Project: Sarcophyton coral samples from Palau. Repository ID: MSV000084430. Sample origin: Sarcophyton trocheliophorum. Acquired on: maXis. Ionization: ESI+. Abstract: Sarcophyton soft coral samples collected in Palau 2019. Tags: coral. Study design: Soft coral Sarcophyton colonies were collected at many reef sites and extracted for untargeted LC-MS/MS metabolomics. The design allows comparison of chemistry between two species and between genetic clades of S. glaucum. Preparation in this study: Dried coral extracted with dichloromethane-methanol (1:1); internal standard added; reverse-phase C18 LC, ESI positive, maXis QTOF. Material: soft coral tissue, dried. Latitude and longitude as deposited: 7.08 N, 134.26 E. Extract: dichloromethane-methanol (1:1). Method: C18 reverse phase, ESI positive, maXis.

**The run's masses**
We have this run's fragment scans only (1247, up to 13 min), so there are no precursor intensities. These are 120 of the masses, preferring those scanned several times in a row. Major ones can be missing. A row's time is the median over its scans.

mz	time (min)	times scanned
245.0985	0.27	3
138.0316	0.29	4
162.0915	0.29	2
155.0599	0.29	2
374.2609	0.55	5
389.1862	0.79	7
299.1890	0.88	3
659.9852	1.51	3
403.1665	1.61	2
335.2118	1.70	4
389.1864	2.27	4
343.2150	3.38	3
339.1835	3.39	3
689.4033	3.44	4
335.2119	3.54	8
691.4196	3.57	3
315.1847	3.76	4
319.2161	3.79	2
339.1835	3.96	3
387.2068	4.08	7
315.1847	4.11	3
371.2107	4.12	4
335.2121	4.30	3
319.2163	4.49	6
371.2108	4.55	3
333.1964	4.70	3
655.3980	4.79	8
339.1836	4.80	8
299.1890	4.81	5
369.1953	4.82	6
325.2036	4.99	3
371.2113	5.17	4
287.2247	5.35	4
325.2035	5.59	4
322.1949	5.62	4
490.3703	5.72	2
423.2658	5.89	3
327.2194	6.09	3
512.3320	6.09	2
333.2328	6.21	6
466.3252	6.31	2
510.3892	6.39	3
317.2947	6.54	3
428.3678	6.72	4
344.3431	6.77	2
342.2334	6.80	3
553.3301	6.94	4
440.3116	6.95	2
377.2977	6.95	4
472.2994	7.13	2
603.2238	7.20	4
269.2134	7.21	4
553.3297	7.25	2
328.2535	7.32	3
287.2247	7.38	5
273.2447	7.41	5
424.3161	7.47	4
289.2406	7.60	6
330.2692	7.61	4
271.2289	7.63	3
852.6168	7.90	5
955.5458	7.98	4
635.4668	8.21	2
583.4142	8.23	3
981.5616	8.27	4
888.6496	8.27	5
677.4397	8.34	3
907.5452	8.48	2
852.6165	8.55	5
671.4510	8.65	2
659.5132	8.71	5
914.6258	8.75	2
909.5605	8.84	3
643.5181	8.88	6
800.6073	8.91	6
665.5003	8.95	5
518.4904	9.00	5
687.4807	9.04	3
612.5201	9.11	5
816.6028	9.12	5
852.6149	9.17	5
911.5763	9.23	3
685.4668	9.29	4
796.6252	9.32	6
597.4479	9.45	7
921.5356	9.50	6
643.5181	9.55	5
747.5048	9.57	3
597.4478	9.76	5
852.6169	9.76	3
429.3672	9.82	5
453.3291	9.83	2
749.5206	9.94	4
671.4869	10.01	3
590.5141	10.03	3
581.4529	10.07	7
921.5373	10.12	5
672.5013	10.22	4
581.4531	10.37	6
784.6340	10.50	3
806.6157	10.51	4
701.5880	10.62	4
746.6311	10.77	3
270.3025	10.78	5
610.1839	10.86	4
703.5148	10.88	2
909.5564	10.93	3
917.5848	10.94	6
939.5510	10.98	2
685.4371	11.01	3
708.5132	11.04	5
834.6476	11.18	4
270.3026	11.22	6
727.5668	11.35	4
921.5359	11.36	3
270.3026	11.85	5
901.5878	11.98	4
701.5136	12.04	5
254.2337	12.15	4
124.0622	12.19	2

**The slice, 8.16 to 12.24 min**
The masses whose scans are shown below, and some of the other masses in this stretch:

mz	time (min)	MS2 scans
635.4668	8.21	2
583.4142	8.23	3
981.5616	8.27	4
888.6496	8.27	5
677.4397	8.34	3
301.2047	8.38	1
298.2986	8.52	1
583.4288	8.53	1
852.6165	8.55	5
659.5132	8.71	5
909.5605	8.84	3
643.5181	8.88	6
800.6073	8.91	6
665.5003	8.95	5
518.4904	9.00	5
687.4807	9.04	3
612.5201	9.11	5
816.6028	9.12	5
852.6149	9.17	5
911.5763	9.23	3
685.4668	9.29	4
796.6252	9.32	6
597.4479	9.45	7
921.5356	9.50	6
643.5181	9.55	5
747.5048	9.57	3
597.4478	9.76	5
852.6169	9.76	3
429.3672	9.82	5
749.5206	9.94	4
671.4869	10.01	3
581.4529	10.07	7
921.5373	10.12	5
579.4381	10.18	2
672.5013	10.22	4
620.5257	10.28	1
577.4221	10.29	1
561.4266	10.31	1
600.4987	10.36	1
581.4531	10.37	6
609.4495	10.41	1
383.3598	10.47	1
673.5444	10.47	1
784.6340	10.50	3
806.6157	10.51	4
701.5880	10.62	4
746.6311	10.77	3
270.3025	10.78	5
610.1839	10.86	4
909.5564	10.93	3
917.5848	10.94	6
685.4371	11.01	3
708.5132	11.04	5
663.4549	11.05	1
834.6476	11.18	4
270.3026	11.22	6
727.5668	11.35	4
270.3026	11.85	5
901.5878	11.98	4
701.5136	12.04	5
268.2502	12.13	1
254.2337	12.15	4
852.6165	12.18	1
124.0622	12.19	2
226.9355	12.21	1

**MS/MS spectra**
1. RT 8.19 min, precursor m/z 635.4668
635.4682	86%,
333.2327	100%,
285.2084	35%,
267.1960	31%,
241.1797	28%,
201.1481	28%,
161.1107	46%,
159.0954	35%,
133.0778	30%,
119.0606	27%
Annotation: Fragments with one fitting formula: 119.0606 C7H7N2+.

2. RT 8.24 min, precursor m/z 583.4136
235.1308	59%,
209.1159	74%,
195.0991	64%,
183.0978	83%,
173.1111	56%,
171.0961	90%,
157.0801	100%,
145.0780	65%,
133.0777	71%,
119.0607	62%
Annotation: Fragments with one fitting formula: 119.0607 C7H7N2+.

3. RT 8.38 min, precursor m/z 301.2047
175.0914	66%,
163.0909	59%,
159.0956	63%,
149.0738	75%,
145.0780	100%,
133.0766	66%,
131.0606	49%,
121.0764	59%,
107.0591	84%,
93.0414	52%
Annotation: No confident match or formula.

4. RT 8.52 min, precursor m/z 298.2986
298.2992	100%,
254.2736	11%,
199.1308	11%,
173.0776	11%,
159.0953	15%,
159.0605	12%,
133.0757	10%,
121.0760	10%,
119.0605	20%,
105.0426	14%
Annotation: Not annotated.

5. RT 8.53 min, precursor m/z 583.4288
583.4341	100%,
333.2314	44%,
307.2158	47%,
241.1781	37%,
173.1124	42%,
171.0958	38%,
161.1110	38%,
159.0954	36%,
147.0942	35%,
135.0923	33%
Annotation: No annotation.

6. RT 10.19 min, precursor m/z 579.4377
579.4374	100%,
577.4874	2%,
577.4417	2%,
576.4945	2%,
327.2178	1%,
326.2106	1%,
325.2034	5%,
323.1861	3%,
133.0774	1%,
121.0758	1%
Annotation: Not annotated.

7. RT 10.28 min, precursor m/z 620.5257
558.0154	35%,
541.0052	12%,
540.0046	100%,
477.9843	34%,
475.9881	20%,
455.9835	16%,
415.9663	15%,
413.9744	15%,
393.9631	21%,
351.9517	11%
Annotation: Reads as inorganic or metal-containing ion. Estimated probability 0.80.

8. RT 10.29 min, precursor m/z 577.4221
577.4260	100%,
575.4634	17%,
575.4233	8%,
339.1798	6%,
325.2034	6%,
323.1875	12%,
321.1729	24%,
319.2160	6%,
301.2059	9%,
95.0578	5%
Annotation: Unknown.

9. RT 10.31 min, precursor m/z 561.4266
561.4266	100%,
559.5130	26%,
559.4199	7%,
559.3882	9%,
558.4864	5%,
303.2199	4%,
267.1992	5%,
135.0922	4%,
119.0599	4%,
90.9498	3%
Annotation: Fragments with one fitting formula: 135.0922 C8H11N2+, 119.0599 C7H7N2+.

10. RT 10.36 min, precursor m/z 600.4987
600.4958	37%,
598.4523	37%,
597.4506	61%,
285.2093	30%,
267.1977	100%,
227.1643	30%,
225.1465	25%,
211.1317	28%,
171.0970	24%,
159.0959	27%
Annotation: Unknown.

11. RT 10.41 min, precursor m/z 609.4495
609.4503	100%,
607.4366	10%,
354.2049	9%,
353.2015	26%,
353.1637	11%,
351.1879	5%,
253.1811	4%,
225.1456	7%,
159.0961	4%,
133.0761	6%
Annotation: Unassigned.

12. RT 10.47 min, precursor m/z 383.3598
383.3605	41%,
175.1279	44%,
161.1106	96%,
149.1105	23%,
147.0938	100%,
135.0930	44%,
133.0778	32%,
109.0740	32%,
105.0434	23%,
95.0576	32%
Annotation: Not annotated.

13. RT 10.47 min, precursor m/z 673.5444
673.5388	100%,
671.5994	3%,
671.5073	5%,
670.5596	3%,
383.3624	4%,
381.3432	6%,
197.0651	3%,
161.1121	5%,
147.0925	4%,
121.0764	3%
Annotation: Tentative composition C42H73O6+. A better scan would help confirm this.

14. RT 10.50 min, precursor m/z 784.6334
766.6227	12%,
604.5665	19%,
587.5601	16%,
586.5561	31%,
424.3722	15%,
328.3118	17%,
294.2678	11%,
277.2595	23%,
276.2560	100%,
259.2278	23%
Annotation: Precursor loses H2O to 766.6227, C6H12O6 to 604.5665.

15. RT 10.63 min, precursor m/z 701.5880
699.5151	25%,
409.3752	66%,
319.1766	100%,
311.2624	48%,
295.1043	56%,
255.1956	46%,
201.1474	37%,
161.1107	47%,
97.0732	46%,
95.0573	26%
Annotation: No annotation.

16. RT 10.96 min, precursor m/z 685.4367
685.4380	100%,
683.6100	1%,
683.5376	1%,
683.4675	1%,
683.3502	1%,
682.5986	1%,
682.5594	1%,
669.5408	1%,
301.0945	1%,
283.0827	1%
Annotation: Composition C42H63NaO4P+; not identified further. This ion alone may not settle the call.

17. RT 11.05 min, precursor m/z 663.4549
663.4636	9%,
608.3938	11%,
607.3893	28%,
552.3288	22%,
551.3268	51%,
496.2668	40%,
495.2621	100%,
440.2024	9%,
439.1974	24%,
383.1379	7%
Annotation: Composition C42H64O4P+; not identified further. A better scan would help confirm this.

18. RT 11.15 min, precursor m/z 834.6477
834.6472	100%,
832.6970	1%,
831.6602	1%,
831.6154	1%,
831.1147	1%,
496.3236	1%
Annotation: Tentative composition C47H89NNaO9+. This ion alone may not settle the call.

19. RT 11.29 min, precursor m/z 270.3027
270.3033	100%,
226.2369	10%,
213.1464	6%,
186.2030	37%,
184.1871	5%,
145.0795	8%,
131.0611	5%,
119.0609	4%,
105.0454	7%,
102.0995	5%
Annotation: Unassigned.

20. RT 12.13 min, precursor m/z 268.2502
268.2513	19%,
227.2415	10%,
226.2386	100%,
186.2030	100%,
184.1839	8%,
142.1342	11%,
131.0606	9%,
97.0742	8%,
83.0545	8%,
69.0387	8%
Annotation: Precursor loses C2H2O to 226.2386. Fragments with one fitting formula: 142.1342 C7H16N3+.

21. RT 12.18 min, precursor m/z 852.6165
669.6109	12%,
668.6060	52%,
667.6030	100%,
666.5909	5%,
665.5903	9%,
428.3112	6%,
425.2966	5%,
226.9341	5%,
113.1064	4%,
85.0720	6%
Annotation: Tentative composition C48H87NO9P+. Estimated probability 0.52.
Annotated peaks: 667.6030: C45H79O3+

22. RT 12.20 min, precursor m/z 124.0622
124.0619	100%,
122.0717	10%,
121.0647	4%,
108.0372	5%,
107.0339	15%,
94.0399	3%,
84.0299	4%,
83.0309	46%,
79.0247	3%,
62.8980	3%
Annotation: Fragments with one fitting formula: 107.0339 C3H7O4+, 94.0399 C4H4N3+.

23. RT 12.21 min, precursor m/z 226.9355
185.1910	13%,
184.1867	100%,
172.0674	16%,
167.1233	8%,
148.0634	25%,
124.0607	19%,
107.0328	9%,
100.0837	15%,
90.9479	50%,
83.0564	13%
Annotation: Reads as inorganic or metal-containing ion. A better scan would help confirm this. Estimated probability 0.77.

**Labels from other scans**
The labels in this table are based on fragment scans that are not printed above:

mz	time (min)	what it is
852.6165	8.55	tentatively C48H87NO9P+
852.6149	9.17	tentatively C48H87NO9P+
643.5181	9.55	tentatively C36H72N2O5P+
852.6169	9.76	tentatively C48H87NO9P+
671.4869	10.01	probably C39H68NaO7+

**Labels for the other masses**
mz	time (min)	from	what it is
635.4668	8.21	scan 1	unknown
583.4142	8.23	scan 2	unknown
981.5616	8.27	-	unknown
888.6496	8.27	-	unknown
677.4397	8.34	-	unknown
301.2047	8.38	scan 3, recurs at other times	unknown (perhaps background, or a peak's tail)
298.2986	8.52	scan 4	unknown
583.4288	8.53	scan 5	unknown
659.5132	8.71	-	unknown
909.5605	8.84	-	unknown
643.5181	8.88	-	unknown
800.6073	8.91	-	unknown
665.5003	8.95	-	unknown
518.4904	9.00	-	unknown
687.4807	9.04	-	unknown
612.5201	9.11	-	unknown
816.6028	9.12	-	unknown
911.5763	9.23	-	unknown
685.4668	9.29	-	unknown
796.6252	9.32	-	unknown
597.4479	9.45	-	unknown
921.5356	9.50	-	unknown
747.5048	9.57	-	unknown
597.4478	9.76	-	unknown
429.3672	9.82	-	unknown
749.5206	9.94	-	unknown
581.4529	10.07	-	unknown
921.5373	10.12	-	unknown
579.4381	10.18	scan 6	unknown
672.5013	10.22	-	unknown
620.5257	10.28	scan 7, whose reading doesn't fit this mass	unknown
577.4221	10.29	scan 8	unknown
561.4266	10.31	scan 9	unknown
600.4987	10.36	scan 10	unknown
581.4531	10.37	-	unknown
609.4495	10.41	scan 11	unknown
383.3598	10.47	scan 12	unknown
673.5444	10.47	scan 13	tentatively C42H73O6+
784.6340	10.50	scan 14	unknown
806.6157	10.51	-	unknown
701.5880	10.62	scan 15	unknown
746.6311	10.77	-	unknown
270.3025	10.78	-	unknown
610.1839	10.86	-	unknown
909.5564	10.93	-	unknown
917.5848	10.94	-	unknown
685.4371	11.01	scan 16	probably C42H63NaO4P+
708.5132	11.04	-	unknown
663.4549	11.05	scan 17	probably C42H64O4P+
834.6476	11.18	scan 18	tentatively C47H89NNaO9+
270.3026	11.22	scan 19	unknown
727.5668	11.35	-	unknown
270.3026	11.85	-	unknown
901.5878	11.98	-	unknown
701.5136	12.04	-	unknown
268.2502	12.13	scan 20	unknown
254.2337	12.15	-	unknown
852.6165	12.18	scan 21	tentatively C48H87NO9P+
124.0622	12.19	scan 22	unknown
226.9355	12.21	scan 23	probably an inorganic or metal-containing ion